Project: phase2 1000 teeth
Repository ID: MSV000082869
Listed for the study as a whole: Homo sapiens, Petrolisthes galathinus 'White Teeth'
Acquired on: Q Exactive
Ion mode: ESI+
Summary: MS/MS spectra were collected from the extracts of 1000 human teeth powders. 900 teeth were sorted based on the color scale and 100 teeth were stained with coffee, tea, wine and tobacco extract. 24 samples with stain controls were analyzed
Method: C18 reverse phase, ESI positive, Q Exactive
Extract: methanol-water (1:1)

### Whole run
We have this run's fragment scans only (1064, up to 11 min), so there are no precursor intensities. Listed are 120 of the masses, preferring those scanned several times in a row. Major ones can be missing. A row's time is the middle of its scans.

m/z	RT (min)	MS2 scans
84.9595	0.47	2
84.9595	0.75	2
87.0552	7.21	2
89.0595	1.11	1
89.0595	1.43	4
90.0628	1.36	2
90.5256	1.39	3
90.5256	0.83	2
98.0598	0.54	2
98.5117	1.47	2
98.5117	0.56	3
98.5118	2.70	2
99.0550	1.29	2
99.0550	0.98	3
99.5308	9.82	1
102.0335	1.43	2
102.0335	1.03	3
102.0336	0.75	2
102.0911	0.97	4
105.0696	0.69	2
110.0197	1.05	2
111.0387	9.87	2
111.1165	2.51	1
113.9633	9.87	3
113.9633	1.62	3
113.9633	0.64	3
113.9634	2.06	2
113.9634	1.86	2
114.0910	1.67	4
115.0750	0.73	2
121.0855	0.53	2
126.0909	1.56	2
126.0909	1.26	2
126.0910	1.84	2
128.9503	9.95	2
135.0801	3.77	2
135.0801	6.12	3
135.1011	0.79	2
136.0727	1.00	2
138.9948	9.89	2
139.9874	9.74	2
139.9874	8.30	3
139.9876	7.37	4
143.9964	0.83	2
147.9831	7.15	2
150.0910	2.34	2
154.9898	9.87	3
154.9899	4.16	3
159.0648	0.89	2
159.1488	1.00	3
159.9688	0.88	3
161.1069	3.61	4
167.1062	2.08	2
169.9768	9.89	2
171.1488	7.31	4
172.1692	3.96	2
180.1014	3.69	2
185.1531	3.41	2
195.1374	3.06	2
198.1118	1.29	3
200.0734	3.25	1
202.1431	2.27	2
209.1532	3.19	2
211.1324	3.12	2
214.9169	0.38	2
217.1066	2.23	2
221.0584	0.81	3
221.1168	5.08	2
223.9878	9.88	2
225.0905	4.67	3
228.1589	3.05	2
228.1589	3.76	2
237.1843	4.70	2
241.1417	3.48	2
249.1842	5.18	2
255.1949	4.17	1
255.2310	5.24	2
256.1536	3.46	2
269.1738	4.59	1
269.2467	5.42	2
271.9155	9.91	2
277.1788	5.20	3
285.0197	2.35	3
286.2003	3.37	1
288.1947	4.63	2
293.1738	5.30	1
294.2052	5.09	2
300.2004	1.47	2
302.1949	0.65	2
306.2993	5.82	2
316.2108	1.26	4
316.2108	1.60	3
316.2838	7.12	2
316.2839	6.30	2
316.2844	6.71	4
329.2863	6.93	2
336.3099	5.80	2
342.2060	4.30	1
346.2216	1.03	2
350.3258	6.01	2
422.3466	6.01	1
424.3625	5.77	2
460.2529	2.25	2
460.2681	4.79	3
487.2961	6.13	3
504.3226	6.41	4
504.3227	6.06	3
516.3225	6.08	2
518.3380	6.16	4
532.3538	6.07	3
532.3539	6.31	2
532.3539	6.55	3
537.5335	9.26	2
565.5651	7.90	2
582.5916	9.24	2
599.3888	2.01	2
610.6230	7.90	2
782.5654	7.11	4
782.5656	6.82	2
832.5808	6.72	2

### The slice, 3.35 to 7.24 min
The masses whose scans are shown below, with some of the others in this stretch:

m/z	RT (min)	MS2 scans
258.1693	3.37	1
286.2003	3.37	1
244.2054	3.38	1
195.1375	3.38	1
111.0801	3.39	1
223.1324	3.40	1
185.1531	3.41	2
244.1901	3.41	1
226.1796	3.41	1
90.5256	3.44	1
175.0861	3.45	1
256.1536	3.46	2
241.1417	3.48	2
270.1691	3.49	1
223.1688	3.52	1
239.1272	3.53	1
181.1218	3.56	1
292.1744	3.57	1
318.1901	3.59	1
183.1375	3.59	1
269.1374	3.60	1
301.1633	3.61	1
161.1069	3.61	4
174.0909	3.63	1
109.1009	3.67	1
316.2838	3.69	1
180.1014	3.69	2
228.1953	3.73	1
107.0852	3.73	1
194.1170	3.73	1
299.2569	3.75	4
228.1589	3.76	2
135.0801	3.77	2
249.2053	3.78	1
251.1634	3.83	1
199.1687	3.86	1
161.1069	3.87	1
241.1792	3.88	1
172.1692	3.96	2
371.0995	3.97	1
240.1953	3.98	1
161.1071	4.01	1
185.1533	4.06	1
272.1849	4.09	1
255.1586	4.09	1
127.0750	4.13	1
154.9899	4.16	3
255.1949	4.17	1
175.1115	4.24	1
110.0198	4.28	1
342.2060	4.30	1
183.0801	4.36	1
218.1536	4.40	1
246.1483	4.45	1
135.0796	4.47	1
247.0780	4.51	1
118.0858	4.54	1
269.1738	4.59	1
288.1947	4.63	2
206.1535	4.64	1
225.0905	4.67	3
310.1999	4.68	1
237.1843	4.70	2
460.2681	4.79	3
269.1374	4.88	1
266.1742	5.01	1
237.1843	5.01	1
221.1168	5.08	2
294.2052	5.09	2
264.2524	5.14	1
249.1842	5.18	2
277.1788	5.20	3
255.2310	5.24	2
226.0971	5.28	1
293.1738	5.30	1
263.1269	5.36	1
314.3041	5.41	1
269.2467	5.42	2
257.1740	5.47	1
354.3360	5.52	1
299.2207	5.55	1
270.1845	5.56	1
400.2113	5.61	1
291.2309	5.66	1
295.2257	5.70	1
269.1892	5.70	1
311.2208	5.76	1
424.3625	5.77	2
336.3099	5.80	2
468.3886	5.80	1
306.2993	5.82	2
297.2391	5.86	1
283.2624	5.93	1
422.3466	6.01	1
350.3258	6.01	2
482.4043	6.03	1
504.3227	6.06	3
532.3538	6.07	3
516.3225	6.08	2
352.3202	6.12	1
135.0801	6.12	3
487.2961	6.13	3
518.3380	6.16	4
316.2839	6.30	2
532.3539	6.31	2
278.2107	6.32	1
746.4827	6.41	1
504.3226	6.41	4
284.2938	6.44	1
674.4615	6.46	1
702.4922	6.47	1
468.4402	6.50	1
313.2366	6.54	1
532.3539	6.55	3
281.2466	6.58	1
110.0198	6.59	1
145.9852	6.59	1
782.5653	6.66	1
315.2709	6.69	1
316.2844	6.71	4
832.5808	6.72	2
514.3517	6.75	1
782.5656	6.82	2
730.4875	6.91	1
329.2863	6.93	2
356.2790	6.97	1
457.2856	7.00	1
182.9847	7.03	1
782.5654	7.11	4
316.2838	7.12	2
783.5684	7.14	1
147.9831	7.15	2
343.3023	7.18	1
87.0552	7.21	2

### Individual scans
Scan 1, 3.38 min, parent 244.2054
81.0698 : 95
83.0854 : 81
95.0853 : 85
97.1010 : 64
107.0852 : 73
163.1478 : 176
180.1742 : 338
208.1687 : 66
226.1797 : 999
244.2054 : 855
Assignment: Tentative composition C17H26N+. This ion alone may not settle the call.

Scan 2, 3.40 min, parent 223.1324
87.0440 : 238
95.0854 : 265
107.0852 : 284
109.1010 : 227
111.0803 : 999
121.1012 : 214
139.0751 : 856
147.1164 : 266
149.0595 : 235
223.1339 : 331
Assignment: Ion formula C13H19O3+; adduct and structure open.
Assigned peaks:
  87.0440 = C4H7O2+
  95.0854 = C7H11+
  107.0852 = C8H11+
  109.1010 = C8H13+
  111.0803 = C7H11O+
  121.1012 = C9H13+
  139.0751 = C8H11O2+ (C5H8O lost)
  147.1164 = C11H15+ (C2H4O3 lost)
  149.0595 = C9H9O2+ (C4H10O lost)
  223.1339 = C13H19O3+ precursor

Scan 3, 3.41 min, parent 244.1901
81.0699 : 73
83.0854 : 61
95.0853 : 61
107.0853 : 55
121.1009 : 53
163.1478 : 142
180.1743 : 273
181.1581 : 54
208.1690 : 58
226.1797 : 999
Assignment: C13H26NO3+; most likely C13H25NO3 as [M+H]+. No structure assigned. Likely class: Fatty Acyls.
Assigned peaks:
  81.0699 = C6H9+
  83.0854 = C6H11+
  95.0853 = C7H11+
  107.0853 = C8H11+
  121.1009 = C9H13+
  163.1478 = C12H19+
  180.1743 = C12H22N+ (CH2O2 + H2O lost)
  181.1581 = C12H21O+ (CH5NO2 lost)
  208.1690 = C13H22NO+ (2 H2O lost)
  226.1797 = C13H24NO2+ (H2O lost)
Structure candidates for C13H25NO3 [M+H]+, most likely first:
  13-amino-13-oxotridecanoic acid, NC(=O)CCCCCCCCCCCC(=O)O (in silico) 21%
  other 79%

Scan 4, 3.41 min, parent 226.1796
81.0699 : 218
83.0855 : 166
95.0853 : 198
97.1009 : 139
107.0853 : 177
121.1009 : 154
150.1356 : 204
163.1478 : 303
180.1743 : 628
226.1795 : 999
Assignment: Comes out with scan 3, and together they fit one molecule, C13H25NO3, as [M+H]+ there and [M+H-H2O]+ here. That would make the ion C13H24NO2+.
Assigned peaks:
  81.0699 = C6H9+
  83.0855 = C6H11+
  95.0853 = C7H11+
  97.1009 = C7H13+
  107.0853 = C8H11+
  121.1009 = C9H13+
  163.1478 = C12H19+ (CH5NO2 lost)
  180.1743 = C12H22N+ (CH2O2 lost)
  226.1795 = C13H24NO2+ precursor

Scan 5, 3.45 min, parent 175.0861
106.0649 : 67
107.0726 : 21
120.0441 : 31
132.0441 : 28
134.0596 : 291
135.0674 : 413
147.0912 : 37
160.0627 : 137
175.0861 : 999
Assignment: Ion formula C10H11N2O+; adduct and structure open.
Assigned peaks:
  106.0649 = C7H8N+ (C3H3NO lost)
  120.0441 = C7H6NO+ (C3H5N lost)
  132.0441 = C8H6NO+ (C2H5N lost)
  134.0596 = C8H8NO+ (C2H3N lost)
  135.0674 = C8H9NO+•
  147.0912 = C9H11N2+ (CO lost)
  160.0627 = C9H8N2O+•
  175.0861 = C10H11N2O+ precursor

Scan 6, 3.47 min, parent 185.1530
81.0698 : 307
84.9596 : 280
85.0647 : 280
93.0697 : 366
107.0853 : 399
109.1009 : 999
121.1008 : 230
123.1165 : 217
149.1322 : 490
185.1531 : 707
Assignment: C11H21O2+; most likely C11H20O2 as [M+H]+. No structure assigned.
Assigned peaks:
  81.0698 = C6H9+
  85.0647 = C5H9O+
  93.0697 = C7H9+
  107.0853 = C8H11+
  109.1009 = C8H13+ (C3H8O2 lost)
  121.1008 = C9H13+
  123.1165 = C9H15+ (C2H6O2 lost)
  149.1322 = C11H17+ (2 H2O lost)
  185.1531 = C11H21O2+ precursor

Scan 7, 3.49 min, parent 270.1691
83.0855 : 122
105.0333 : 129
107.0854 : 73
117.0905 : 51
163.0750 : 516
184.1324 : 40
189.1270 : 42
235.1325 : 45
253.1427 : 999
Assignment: C14H24NO4+; most likely C14H20O4 as [M+NH4]+. No structure assigned.
Assigned peaks:
  83.0855 = C6H11+
  105.0333 = C7H5O+
  107.0854 = C8H11+
  117.0905 = C6H13O2+
  184.1324 = C10H18NO2+ (C4H6O2 lost)
  189.1270 = C13H17O+
  235.1325 = C14H19O3+ (H2O + NH3 lost)
  253.1427 = C14H21O4+ (NH3 lost)

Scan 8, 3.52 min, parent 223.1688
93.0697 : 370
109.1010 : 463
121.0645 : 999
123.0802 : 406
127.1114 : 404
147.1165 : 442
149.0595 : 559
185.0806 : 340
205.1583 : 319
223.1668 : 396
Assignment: Ion formula C14H23O2+; adduct and structure open.
Assigned peaks:
  93.0697 = C7H9+
  109.1010 = C8H13+
  121.0645 = C8H9O+
  123.0802 = C8H11O+
  127.1114 = C8H15O+ (C6H8O lost)
  147.1165 = C11H15+ (C3H8O2 lost)
  205.1583 = C14H21O+ (H2O lost)
  223.1668 = C14H23O2+ precursor

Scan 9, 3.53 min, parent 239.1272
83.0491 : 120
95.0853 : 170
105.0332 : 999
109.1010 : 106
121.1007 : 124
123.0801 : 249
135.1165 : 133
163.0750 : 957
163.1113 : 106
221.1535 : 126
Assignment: C13H19O4+; most likely C13H18O4 as [M+H]+. No structure assigned. Likely class: Benzene and substituted derivatives.
Assigned peaks:
  83.0491 = C5H7O+
  95.0853 = C7H11+
  105.0332 = C7H5O+
  109.1010 = C8H13+
  121.1007 = C9H13+
  123.0801 = C8H11O+
  135.1165 = C10H15+
  163.0750 = C10H11O2+ (C3H8O2 lost)
  163.1113 = C11H15O+ (C2H4O3 lost)

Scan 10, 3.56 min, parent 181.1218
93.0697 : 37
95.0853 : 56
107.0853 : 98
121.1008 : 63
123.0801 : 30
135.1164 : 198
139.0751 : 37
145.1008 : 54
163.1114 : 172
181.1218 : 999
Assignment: Level 2: Dihydroactinidiolide | C11H16O2 | [M+H]+ | CC1(C)CCCC2(C)OC(=O)C=C12. (Benzofurans).
Assigned peaks:
  93.0697 = C7H9+ (C4H8O2 lost)
  95.0853 = C7H11+ (C4H6O2 lost)
  107.0853 = C8H11+ (C3H6O2 lost)
  121.1008 = C9H13+ (C2H4O2 lost)
  123.0801 = C8H11O+ (C3H6O lost)
  135.1164 = C10H15+ (CH2O2 lost)
  139.0751 = C8H11O2+ (C3H6 lost)
  145.1008 = C11H13+ (2 H2O lost)
  163.1114 = C11H15O+ (H2O lost)
  181.1218 = C11H17O2+ precursor

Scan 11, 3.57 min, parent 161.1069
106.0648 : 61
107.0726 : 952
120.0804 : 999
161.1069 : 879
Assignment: Ion formula C10H13N2+; adduct and structure open. Likely class: Organonitrogen compounds.
Assigned peaks:
  106.0648 = C7H8N+ (C3H5N lost)
  107.0726 = C7H9N+•
  120.0804 = C8H10N+ (C2H3N lost)
  161.1069 = C10H13N2+ precursor

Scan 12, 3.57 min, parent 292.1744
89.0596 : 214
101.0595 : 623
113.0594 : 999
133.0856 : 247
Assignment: Tentative composition C13H26NO6+.
Assigned peaks:
  89.0596 = C4H9O2+
  101.0595 = C5H9O2+
  113.0594 = C6H9O2+
  133.0856 = C6H13O3+

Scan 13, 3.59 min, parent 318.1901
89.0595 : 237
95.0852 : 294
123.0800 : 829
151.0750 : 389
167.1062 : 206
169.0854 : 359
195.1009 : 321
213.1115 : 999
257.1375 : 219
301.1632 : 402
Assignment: C15H28NO6+; most likely C15H24O6 as [M+NH4]+. No structure assigned.
Assigned peaks:
  89.0595 = C4H9O2+
  95.0852 = C7H11+
  123.0800 = C8H11O+
  151.0750 = C9H11O2+
  167.1062 = C10H15O2+
  169.0854 = C9H13O3+
  213.1115 = C11H17O4+
  257.1375 = C13H21O5+ (C2H7NO lost)
  301.1632 = C15H25O6+ (NH3 lost)

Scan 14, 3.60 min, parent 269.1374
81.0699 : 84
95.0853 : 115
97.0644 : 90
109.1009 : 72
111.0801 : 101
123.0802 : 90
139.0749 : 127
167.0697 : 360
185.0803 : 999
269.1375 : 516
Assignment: Ion formula C14H21O5+; adduct and structure open.
Assigned peaks:
  81.0699 = C6H9+
  95.0853 = C7H11+
  97.0644 = C6H9O+
  109.1009 = C8H13+
  111.0801 = C7H11O+
  123.0802 = C8H11O+
  139.0749 = C8H11O2+
  167.0697 = C9H11O3+
  185.0803 = C9H13O4+ (C5H8O lost)
  269.1375 = C14H21O5+ precursor
Structure candidates for C14H20O5 [M+H]+, most likely first:
  Phomaligadione B, CCC(C)C(=O)OC1(C)C(=O)CC(OC)=C(C)C1=O 12%
  CCC(C)C(=O)OC1(C)C(=O)C(C)=C(O)C=C1OC 4%
  other 84%

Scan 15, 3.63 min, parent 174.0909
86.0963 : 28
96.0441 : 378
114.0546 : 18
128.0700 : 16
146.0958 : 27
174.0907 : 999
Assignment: Ion formula C11H12NO+; adduct and structure open.
Assigned peaks:
  96.0441 = C5H6NO+ (C6H6 lost)
  146.0958 = C10H12N+ (CO lost)
  174.0907 = C11H12NO+ precursor

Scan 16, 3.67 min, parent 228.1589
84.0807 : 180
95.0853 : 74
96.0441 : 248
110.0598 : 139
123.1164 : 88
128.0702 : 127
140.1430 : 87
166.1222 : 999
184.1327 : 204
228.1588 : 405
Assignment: C12H22NO3+; most likely C12H21NO3 as [M+H]+. No structure assigned.
Assigned peaks:
  84.0807 = C5H10N+
  95.0853 = C7H11+
  96.0441 = C5H6NO+
  110.0598 = C6H8NO+
  123.1164 = C9H15+
  128.0702 = C6H10NO2+
  140.1430 = C9H18N+ (C3H4O3 lost)
  166.1222 = C10H16NO+ (C2H6O2 lost)
  184.1327 = C10H18NO2+ (C2H4O lost)
  228.1588 = C12H22NO3+ precursor

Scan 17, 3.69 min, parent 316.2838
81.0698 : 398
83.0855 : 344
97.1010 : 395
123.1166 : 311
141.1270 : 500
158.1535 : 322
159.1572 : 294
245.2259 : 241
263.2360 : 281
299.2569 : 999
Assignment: Ion formula C18H38NO3+; adduct and structure open. Likely class: Fatty Acyls.
Assigned peaks:
  81.0698 = C6H9+
  83.0855 = C6H11+
  97.1010 = C7H13+
  123.1166 = C9H15+
  141.1270 = C9H17O+
  158.1535 = C9H20NO+
  245.2259 = C18H29+
  263.2360 = C18H31O+ (2 H2O + NH3 lost)
  299.2569 = C18H35O3+ (NH3 lost)

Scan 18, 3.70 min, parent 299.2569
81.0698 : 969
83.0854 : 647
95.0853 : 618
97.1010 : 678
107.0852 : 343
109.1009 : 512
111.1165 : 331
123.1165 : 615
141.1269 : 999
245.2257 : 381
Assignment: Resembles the [M+H]+ spectrum of FA 18:2 (m/z 281.2475); the precursor differs by +H2O. (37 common, 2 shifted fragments) Ion formula C18H35O3+. Reads as water added: a hydrated form, or a less dehydrated ion of the same compound. The formula is firmer than the structure.
Assigned peaks:
  81.0698 = C6H9+
  83.0854 = C6H11+
  95.0853 = C7H11+
  97.1010 = C7H13+
  107.0852 = C8H11+
  109.1009 = C8H13+
  111.1165 = C8H15+
  123.1165 = C9H15+
  141.1269 = C9H17O+
  245.2257 = C18H29+ (3 H2O lost)

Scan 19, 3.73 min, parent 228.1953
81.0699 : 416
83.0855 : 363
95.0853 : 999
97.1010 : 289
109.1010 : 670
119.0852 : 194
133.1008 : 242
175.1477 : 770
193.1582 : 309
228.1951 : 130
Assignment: Ion formula C13H26NO2+; adduct and structure open. Likely class: Fatty Acyls.
Assigned peaks:
  81.0699 = C6H9+
  83.0855 = C6H11+
  95.0853 = C7H11+
  97.1010 = C7H13+
  109.1010 = C8H13+
  119.0852 = C9H11+
  133.1008 = C10H13+
  175.1477 = C13H19+ (2 H2O + NH3 lost)
  193.1582 = C13H21O+ (H2O + NH3 lost)
  228.1951 = C13H26NO2+ precursor

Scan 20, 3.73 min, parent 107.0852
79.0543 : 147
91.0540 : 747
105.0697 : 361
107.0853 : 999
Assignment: Ion formula C8H11+; adduct and structure open.
Assigned peaks:
  79.0543 = C6H7+ (C2H4 lost)
  91.0540 = C7H7+ (CH4 lost)
  107.0853 = C8H11+ precursor

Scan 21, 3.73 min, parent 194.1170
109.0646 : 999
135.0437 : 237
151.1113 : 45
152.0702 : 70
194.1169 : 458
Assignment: Ion formula C11H16NO2+; adduct and structure open.
Assigned peaks:
  109.0646 = C7H9O+ (C4H7NO lost)
  135.0437 = C8H7O2+ (C3H9N lost)
  151.1113 = C10H15O+ (HNCO lost)
  152.0702 = C8H10NO2+ (C3H6 lost)
  194.1169 = C11H16NO2+ precursor

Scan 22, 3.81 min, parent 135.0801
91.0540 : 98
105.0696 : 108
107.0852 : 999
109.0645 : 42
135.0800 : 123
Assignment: Ion formula C9H11O+; adduct and structure open. Likely class: Benzene and substituted derivatives.
Assigned peaks:
  91.0540 = C7H7+ (C2H4O lost)
  105.0696 = C8H9+ (CH2O lost)
  107.0852 = C8H11+ (CO lost)
  109.0645 = C7H9O+ (C2H2 lost)
  135.0800 = C9H11O+ precursor

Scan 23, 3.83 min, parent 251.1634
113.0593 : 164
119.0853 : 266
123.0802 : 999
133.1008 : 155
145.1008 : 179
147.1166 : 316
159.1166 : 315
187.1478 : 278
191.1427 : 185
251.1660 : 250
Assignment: C15H23O3+; most likely C15H22O3 as [M+H]+. No structure assigned.
Assigned peaks:
  113.0593 = C6H9O2+
  119.0853 = C9H11+
  123.0802 = C8H11O+
  133.1008 = C10H13+
  145.1008 = C11H13+
  147.1166 = C11H15+
  159.1166 = C12H15+ (C3H8O3 lost)
  187.1478 = C14H19+ (CH2O2 + H2O lost)
  191.1427 = C13H19O+ (C2H4O2 lost)
  251.1660 = C15H23O3+ precursor

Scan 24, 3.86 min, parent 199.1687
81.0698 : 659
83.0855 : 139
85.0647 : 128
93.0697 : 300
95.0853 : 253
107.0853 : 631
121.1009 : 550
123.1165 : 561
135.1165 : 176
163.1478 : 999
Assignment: C12H23O2+; most likely C12H22O2 as [M+H]+. No structure assigned.
Assigned peaks:
  81.0698 = C6H9+
  83.0855 = C6H11+
  85.0647 = C5H9O+
  93.0697 = C7H9+
  95.0853 = C7H11+
  107.0853 = C8H11+
  121.1009 = C9H13+
  123.1165 = C9H15+ (C3H8O2 lost)
  135.1165 = C10H15+
  163.1478 = C12H19+ (2 H2O lost)

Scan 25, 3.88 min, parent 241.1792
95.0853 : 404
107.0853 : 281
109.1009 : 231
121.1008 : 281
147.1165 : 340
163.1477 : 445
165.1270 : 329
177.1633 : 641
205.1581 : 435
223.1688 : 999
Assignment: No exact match. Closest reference: FA 18:2;O ([M+H]+ 297.2424), shifted by -56.0626 (-C4H8). 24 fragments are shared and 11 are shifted. So [M+H]+ of C14H24O3. Most simply C4H8 fewer (shorter chain), position undetermined. The formula is firmer than the structure.
Assigned peaks:
  95.0853 = C7H11+
  107.0853 = C8H11+
  109.1009 = C8H13+
  121.1008 = C9H13+
  147.1165 = C11H15+
  163.1477 = C12H19+ (C2H6O3 lost)
  165.1270 = C11H17O+ (C3H8O2 lost)
  177.1633 = C13H21+ (CH2O2 + H2O lost)
  205.1581 = C14H21O+ (2 H2O lost)
  223.1688 = C14H23O2+ (H2O lost)

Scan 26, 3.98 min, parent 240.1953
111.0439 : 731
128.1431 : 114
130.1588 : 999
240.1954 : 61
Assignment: C14H26NO2+; most likely C14H25NO2 as [M+H]+. No structure assigned.
Assigned peaks:
  111.0439 = C6H7O2+
  128.1431 = C8H18N+
  130.1588 = C8H20N+
  240.1954 = C14H26NO2+ precursor
Structure candidates for C14H25NO2 [M+H]+, most likely first:
  [5-[(octylamino)methyl]furan-2-yl]methanol, CCCCCCCCNCc1ccc(CO)o1 45%
  [5-[(dibutylamino)methyl]furan-2-yl]methanol, CCCCN(CCCC)Cc1ccc(CO)o1 24%
  [5-[[bis(2-methylpropyl)amino]methyl]furan-2-yl]methanol, CC(C)CN(Cc1ccc(CO)o1)CC(C)C 4%
  other 27%

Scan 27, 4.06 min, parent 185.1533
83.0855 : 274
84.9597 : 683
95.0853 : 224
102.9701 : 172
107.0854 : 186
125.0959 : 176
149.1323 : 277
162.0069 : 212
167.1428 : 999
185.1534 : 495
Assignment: C11H21O2+; most likely C11H20O2 as [M+H]+. No structure assigned.
Assigned peaks:
  83.0855 = C6H11+
  95.0853 = C7H11+ (C4H10O2 lost)
  107.0854 = C8H11+
  125.0959 = C8H13O+ (C3H8O lost)
  149.1323 = C11H17+ (2 H2O lost)
  167.1428 = C11H19O+ (H2O lost)
  185.1534 = C11H21O2+ precursor

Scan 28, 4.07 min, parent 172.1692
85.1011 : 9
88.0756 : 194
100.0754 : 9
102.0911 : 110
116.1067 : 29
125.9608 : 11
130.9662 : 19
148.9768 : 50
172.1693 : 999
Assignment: C10H22NO+; most likely C10H21NO as [M+H]+. No structure assigned.
Assigned peaks:
  85.1011 = C6H13+ (C4H9NO lost)
  88.0756 = C4H10NO+ (C6H12 lost)
  100.0754 = C5H10NO+ (C5H12 lost)
  102.0911 = C5H12NO+ (C5H10 lost)
  116.1067 = C6H14NO+ (C4H8 lost)
  172.1693 = C10H22NO+ precursor
Structure candidates for C10H21NO [M+H]+, most likely first:
  Decanamide, CCCCCCCCCC(N)=O 12%
  N,N-Dimethyloctanamide, CCCCCCCC(=O)N(C)C 7%
  other 81%

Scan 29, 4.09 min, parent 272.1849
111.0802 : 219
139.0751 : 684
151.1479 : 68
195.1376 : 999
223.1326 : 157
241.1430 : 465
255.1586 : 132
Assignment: Ion formula C14H26NO4+; adduct and structure open.
Assigned peaks:
  111.0802 = C7H11O+
  139.0751 = C8H11O2+
  151.1479 = C11H19+
  195.1376 = C12H19O2+ (C2H7NO2 lost)
  223.1326 = C13H19O3+
  241.1430 = C13H21O4+ (CH5N lost)
  255.1586 = C14H23O4+ (NH3 lost)

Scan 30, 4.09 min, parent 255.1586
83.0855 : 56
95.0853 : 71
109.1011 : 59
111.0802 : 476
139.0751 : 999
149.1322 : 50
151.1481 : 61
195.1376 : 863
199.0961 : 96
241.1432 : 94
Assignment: Ion formula C14H23O4+; adduct and structure open.
Assigned peaks:
  83.0855 = C6H11+
  95.0853 = C7H11+
  109.1011 = C8H13+
  111.0802 = C7H11O+
  139.0751 = C8H11O2+
  149.1322 = C11H17+
  151.1481 = C11H19+
  195.1376 = C12H19O2+ (C2H4O2 lost)
  199.0961 = C10H15O4+ (C4H8 lost)
  241.1432 = C13H21O4+ (CH2 lost)

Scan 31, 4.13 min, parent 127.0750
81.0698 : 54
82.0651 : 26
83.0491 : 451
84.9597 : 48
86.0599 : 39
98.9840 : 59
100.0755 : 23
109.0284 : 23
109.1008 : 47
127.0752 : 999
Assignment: Ion formula C7H11O2+; adduct and structure open.
Assigned peaks:
  81.0698 = C6H9+ (CH2O2 lost)
  83.0491 = C5H7O+ (C2H4O lost)
  127.0752 = C7H11O2+ precursor
Structure candidates for C7H10O2 [M+H]+, most likely first:
  ethenyl 3-methylbut-2-enoate, C=COC(=O)C=C(C)C 6%
  6-heptynoic acid, C#CCCCCC(=O)O 5%
  other 89%

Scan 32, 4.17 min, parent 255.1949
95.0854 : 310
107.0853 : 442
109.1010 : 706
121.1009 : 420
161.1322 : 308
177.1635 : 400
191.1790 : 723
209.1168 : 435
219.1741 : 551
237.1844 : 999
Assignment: Ion formula C15H27O3+; adduct and structure open.
Assigned peaks:
  95.0854 = C7H11+
  107.0853 = C8H11+
  109.1010 = C8H13+
  121.1009 = C9H13+
  161.1322 = C12H17+
  177.1635 = C13H21+ (C2H6O3 lost)
  191.1790 = C14H23+ (CH2O2 + H2O lost)
  219.1741 = C15H23O+ (2 H2O lost)
  237.1844 = C15H25O2+ (H2O lost)

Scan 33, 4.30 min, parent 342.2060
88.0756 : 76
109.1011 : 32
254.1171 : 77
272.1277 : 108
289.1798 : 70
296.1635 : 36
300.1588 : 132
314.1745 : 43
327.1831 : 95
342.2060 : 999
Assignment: Ion formula C21H28NO3+; adduct and structure open. Likely class: Benzene and substituted derivatives.
Assigned peaks:
  88.0756 = C4H10NO+
  109.1011 = C8H13+
  254.1171 = C16H16NO2+ (C5H12O lost)
  272.1277 = C16H18NO3+ (C5H10 lost)
  289.1798 = C18H25O3+ (C3H3N lost)
  296.1635 = C19H22NO2+ (C2H6O lost)
  300.1588 = C18H22NO3+ (C3H6 lost)
  314.1745 = C19H24NO3+ (C2H4 lost)
  327.1831 = C20H25NO3+•
  342.2060 = C21H28NO3+ precursor

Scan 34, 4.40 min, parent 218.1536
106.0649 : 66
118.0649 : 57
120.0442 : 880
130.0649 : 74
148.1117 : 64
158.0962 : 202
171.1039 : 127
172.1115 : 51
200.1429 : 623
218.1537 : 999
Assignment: C14H20NO+; most likely C14H19NO as [M+H]+. No structure assigned.
Assigned peaks:
  106.0649 = C7H8N+
  118.0649 = C8H8N+
  120.0442 = C7H6NO+ (C7H14 lost)
  130.0649 = C9H8N+ (C5H12O lost)
  148.1117 = C10H14N+ (C4H6O lost)
  158.0962 = C11H12N+ (C3H8O lost)
  171.1039 = C12H13N+•
  172.1115 = C12H14N+ (C2H6O lost)
  200.1429 = C14H18N+ (H2O lost)
  218.1537 = C14H20NO+ precursor

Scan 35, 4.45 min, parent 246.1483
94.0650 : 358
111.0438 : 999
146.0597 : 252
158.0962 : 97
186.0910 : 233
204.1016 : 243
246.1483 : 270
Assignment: C15H20NO2+; most likely C15H19NO2 as [M+H]+. No structure assigned.
Assigned peaks:
  94.0650 = C6H8N+
  111.0438 = C6H7O2+
  146.0597 = C9H8NO+
  158.0962 = C11H12N+ (C4H8O2 lost)
  186.0910 = C12H12NO+ (C3H8O lost)
  204.1016 = C12H14NO2+ (C3H6 lost)
  246.1483 = C15H20NO2+ precursor

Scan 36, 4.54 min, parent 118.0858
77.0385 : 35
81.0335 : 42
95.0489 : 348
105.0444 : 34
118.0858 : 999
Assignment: Tentative composition C5H12NO2+.

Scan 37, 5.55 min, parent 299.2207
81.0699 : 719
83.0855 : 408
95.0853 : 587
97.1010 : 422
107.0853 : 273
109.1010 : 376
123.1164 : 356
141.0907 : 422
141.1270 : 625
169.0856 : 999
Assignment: C17H31O4+; most likely C17H30O4 as [M+H]+. No structure assigned.
Assigned peaks:
  81.0699 = C6H9+
  83.0855 = C6H11+
  95.0853 = C7H11+
  97.1010 = C7H13+
  107.0853 = C8H11+
  109.1010 = C8H13+
  123.1164 = C9H15+
  141.0907 = C8H13O2+
  141.1270 = C9H17O+
  169.0856 = C9H13O3+

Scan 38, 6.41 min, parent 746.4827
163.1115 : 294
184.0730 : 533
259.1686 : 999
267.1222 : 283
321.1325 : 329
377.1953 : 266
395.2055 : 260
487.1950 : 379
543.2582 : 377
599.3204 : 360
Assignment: Small ions: 163.1115 C11H15O+. No formula scored well. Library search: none.

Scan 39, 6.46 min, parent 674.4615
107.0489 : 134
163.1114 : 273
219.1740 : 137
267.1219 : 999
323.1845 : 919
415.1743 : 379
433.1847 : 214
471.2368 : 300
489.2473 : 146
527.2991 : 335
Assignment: [M+NH4]+ of C39H60O8, probably CC(C)(C)c1cc(CCC(=O)OCC(CO)(CO)COC(=O)CCc2cc(C(C)(C)C)c(O)c(C(C)(C)C)c2)cc(C(C)(C)C)c1O. Likely class: Benzene and substituted derivatives.
Assigned peaks:
  107.0489 = C7H7O+ hydroxybenzyl
  163.1114 = C11H15O+
  219.1740 = C15H23O+ from *Cc1cc(C(C)(C)C)c(O)c(C(C)(C)C)c1
  267.1219 = C14H19O5+
  323.1845 = C18H27O5+
  433.1847 = C23H29O8+
  489.2473 = C27H37O8+
Structure candidates for C39H60O8 [M+NH4]+, most likely first:
  CC(C)(C)c1cc(CCC(=O)OCC(CO)(CO)COC(=O)CCc2cc(C(C)(C)C)c(O)c(C(C)(C)C)c2)cc(C(C)(C)C)c1O 77%
  other 23%

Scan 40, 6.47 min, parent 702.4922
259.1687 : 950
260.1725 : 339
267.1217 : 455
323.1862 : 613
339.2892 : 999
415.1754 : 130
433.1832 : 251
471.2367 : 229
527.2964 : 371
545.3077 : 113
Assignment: Tentative composition C41H68NO8+. A better scan would help confirm this.
Assigned peaks:
  259.1687 = C17H23O2+
  267.1217 = C14H19O5+
  323.1862 = C21H25NO2+•
  339.2892 = C21H39O3+
  433.1832 = C23H29O8+
  545.3077 = C31H45O8+
Structure candidates for C41H67NO8 [M+H]+, most likely first:
  CCCCCCCCCCCCN=CC12CCC(OC3CC(O)C(O)C(C)O3)CC1(O)CCC1C2CCC2(C)C(C3=CC(=O)OC3)CCC12O 19%
  other 81%

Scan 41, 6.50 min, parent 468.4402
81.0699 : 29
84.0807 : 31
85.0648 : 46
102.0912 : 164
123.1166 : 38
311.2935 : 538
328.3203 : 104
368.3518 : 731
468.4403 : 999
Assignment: [M+H]+ of C29H57NO3; probably CCCCCCCCCCCCCCCCCC(=O)OCCN1C(C)(C)CC(O)CC1(C)C or a near isomer. Likely class: Fatty Acyls.
Assigned peaks:
  81.0699 = C6H9+
  84.0807 = C5H10N+
  85.0648 = C5H9O+
  102.0912 = C5H12NO+
  123.1166 = C9H15+
  311.2935 = C20H39O2+
  328.3203 = C20H42NO2+
  368.3518 = C23H46NO2+
  468.4403 = C29H58NO3+ precursor

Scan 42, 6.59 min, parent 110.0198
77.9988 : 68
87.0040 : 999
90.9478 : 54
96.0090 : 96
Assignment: Reads as inorganic or metal-containing ion. A better scan would help confirm this.

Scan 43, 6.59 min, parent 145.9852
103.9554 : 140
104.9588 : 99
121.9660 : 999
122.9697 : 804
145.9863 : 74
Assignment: Reads as inorganic or metal-containing ion.

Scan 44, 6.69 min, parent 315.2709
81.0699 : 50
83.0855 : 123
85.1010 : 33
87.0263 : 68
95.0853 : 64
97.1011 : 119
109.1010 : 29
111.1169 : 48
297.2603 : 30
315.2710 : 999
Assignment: C19H39OS+; most likely C19H38OS as [M+H]+. No structure assigned.
Assigned peaks:
  81.0699 = C6H9+
  83.0855 = C6H11+
  85.1010 = C6H13+
  87.0263 = C4H7S+
  95.0853 = C7H11+
  97.1011 = C7H13+
  109.1010 = C8H13+
  111.1169 = C8H15+
  297.2603 = C19H37S+ (H2O lost)
  315.2710 = C19H39OS+ precursor

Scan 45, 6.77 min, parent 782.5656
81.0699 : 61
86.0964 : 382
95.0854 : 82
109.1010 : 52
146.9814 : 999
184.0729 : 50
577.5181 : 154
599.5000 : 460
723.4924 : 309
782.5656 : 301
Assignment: Likely the lipid PC 34:1 (C42H82NO8P, [M+Na]+).
Assigned peaks:
  81.0699 = C6H9+
  86.0964 = C5H12N+
  95.0854 = C7H11+
  109.1010 = C8H13+
  146.9814 = C2H5NaO4P+
  577.5181 = C37H69O4+
  723.4924 = C39H73NaO8P+ (C3H9N lost)
  782.5656 = C42H82NNaO8P+ precursor

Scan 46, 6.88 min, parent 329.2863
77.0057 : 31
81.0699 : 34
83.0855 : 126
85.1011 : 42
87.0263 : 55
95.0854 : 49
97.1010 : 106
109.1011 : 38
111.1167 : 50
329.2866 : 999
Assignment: C20H41OS+; most likely C20H40OS as [M+H]+. No structure assigned.
Assigned peaks:
  77.0057 = C2H5OS+
  81.0699 = C6H9+
  83.0855 = C6H11+
  85.1011 = C6H13+
  87.0263 = C4H7S+
  95.0854 = C7H11+
  97.1010 = C7H13+
  109.1011 = C8H13+
  111.1167 = C8H15+
  329.2866 = C20H41OS+ precursor

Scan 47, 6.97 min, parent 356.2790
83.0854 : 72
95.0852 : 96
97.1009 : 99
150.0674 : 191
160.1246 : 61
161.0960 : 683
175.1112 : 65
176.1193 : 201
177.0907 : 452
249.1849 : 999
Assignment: Tentative composition C20H38NO4+.
Assigned peaks:
  83.0854 = C6H11+
  95.0852 = C7H11+
  97.1009 = C7H13+
  150.0674 = C9H10O2+•
  161.0960 = C11H13O+
  175.1112 = C12H15O+
  176.1193 = C12H16O+•
  177.0907 = C11H13O2+

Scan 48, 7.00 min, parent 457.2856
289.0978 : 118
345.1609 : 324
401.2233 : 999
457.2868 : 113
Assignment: C28H42O3P+; most likely C28H41O3P as [M+H]+. No structure assigned.
Assigned peaks:
  289.0978 = C16H18O3P+
  345.1609 = C20H26O3P+
  401.2233 = C24H34O3P+ (C4H8 lost)
  457.2868 = C28H42O3P+ precursor
Structure candidates for C28H41O3P [M+H]+, most likely first:
  CC(C)(C)c1cc(C(C)(C)C)c2op(O)oc3c(C(C)(C)C)cc(C(C)(C)C)cc3c2c1 27%
  other 73%

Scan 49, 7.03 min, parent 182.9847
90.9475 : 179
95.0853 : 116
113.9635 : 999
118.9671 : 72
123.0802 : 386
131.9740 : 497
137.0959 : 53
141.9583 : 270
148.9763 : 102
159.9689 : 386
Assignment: Reads as inorganic or metal-containing ion.

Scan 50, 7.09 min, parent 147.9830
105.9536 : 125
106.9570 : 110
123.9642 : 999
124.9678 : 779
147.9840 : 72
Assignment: Reads as inorganic or metal-containing ion.

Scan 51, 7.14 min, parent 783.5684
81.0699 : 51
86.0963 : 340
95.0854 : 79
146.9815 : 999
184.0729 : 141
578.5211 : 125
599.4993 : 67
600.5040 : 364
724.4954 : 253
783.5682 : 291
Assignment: Likely the lipid PC 34:1 (C42H82NO8P, [M+Na]+). The selected precursor is its M+1 isotope peak.

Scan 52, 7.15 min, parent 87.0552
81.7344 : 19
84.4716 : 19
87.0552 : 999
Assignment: Tentative composition C3H7N2O+. A better scan would help confirm this.

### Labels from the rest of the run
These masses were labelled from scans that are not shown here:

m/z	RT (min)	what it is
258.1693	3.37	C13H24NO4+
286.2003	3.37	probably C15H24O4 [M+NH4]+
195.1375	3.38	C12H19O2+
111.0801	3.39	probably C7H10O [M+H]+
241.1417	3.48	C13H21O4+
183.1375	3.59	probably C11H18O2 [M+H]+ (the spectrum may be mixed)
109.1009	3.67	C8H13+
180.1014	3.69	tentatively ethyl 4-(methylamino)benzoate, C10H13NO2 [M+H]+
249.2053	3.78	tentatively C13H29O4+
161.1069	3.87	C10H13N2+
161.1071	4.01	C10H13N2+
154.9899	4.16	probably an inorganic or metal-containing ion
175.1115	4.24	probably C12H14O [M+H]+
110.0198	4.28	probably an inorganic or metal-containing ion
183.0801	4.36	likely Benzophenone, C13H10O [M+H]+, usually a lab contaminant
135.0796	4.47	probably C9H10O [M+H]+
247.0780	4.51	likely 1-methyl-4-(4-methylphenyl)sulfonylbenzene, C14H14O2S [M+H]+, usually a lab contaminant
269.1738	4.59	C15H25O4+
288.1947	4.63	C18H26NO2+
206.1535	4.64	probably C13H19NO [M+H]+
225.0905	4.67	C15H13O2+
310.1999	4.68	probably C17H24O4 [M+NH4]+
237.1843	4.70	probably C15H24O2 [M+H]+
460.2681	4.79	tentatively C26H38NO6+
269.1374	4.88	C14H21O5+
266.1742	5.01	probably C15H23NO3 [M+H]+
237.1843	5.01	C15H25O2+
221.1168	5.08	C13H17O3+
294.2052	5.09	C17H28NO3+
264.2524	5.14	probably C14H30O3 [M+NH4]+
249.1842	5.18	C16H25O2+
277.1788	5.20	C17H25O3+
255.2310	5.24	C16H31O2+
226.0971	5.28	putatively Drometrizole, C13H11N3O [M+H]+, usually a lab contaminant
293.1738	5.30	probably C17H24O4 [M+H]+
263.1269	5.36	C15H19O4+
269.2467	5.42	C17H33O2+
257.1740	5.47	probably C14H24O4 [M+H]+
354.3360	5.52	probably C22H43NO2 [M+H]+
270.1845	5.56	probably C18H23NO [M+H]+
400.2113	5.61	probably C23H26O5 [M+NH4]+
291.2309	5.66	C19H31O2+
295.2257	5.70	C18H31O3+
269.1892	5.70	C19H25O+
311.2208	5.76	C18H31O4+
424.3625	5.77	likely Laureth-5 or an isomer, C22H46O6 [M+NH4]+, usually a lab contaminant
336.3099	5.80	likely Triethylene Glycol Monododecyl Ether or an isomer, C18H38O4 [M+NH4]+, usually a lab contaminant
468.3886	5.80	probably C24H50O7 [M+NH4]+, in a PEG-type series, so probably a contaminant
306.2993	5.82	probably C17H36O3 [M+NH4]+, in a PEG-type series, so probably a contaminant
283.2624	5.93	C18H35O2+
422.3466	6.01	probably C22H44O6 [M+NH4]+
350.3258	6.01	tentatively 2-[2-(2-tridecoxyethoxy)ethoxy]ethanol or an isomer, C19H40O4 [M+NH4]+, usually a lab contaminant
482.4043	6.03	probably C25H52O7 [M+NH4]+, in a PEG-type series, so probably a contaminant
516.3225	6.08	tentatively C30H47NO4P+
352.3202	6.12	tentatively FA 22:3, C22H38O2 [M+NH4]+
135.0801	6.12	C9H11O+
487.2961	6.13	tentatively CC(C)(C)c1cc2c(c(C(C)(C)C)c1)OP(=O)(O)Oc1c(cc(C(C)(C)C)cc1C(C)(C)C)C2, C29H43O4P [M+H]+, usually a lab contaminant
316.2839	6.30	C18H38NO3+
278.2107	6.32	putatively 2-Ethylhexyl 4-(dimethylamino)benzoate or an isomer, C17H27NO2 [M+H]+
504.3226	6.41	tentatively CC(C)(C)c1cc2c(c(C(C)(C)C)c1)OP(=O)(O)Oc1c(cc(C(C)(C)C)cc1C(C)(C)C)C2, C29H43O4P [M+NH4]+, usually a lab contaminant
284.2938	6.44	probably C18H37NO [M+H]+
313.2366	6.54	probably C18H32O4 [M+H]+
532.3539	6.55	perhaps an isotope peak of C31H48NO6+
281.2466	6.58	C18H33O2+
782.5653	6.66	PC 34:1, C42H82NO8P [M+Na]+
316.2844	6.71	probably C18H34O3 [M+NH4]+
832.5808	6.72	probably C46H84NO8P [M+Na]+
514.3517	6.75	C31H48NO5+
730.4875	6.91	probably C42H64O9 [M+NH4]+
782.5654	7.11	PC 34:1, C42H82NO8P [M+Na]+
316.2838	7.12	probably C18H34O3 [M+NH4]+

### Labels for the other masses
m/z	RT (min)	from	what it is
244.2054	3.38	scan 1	tentatively C17H26N+
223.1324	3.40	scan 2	C13H19O3+
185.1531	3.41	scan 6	probably C11H20O2 [M+H]+
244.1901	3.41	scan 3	probably C13H25NO3 [M+H]+
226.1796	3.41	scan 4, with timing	probably [M+H-H2O]+ of the molecule that gives 244.1901 (C13H25NO3)
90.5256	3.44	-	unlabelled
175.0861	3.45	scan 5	C10H11N2O+
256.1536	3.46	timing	probably [M+NH4]+ of the molecule that gives 239.1272 (C13H18O4)
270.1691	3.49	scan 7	probably C14H20O4 [M+NH4]+
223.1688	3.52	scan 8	C14H23O2+
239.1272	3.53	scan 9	probably C13H18O4 [M+H]+
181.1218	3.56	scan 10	putatively Dihydroactinidiolide, C11H16O2 [M+H]+
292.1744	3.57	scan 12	tentatively C13H26NO6+
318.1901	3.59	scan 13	probably C15H24O6 [M+NH4]+
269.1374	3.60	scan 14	C14H21O5+
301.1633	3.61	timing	probably [M+H]+ of the molecule that gives 318.1901 (C15H24O6)
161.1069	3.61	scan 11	C10H13N2+
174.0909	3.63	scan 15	C11H12NO+
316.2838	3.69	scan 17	C18H38NO3+
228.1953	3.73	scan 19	C13H26NO2+
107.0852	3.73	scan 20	C8H11+
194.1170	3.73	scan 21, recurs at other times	C11H16NO2+ (perhaps background, or a peak's tail)
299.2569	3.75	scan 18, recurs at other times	C18H35O3+ (perhaps background, or a peak's tail)
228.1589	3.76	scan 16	probably C12H21NO3 [M+H]+
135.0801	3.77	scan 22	C9H11O+
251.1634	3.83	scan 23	probably C15H22O3 [M+H]+
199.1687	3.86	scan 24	probably C12H22O2 [M+H]+
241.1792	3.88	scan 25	probably C14H24O3 [M+H]+
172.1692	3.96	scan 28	probably C10H21NO [M+H]+
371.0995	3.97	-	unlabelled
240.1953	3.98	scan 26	probably C14H25NO2 [M+H]+
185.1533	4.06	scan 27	probably C11H20O2 [M+H]+
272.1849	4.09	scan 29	C14H26NO4+
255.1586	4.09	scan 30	C14H23O4+
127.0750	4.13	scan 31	C7H11O2+
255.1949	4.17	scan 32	C15H27O3+
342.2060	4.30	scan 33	C21H28NO3+
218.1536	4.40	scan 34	probably C14H19NO [M+H]+
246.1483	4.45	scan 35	probably C15H19NO2 [M+H]+
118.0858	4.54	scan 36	tentatively C5H12NO2+
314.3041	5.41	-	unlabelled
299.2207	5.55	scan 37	probably C17H30O4 [M+H]+
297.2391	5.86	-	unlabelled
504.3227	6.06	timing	probably [M+NH4]+ of the molecule that gives 487.2961 (C29H43O4P), usually a lab contaminant
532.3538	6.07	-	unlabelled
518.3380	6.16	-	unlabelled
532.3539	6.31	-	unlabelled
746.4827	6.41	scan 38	unlabelled
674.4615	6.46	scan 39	likely CC(C)(C)c1cc(CCC(=O)OCC(CO)(CO)COC(=O)CCc2cc(C(C)(C)C)c(O)c(C(C)(C)C)c2)cc(C(C)(C)C)c1O, C39H60O8 [M+NH4]+, usually a lab contaminant
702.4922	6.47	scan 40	tentatively C41H68NO8+
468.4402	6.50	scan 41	likely CCCCCCCCCCCCCCCCCC(=O)OCCN1C(C)(C)CC(O)CC1(C)C or an isomer, C29H57NO3 [M+H]+, usually a lab contaminant
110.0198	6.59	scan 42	probably an inorganic or metal-containing ion
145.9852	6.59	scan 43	probably an inorganic or metal-containing ion
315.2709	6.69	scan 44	probably C19H38OS [M+H]+
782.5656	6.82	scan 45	likely PC 34:1, C42H82NO8P [M+Na]+
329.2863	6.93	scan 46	probably C20H40OS [M+H]+
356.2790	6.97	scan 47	tentatively C20H38NO4+
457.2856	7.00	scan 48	probably C28H41O3P [M+H]+
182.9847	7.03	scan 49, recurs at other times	probably an inorganic or metal-containing ion (perhaps background, or a peak's tail)
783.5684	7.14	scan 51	perhaps an isotope peak of C42H82NNaO8P+
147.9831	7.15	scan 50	probably an inorganic or metal-containing ion
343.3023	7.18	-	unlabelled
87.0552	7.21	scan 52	tentatively C3H7N2O+

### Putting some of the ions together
- At 3.41 min, 2 masses probably come from one molecule, C13H25NO3: 244.1901 [M+H]+ and 226.1796 [M+H-H2O]+.
- At 3.53 min, 2 masses probably come from one molecule, C13H18O4: 239.1272 [M+H]+ and 256.1536 [M+NH4]+.
- At 3.59 min, 2 masses probably come from one molecule, C15H24O6: 318.1901 [M+NH4]+ and 301.1633 [M+H]+.
- At 6.13 min, 2 masses probably come from one molecule, tentatively CC(C)(C)c1cc2c(c(C(C)(C)C)c1)OP(=O)(O)Oc1c(cc(C(C)(C)C)cc1C(C)(C)C)C2 (C29H43O4P), usually a lab contaminant: 487.2961 [M+H]+ and 504.3227 [M+NH4]+.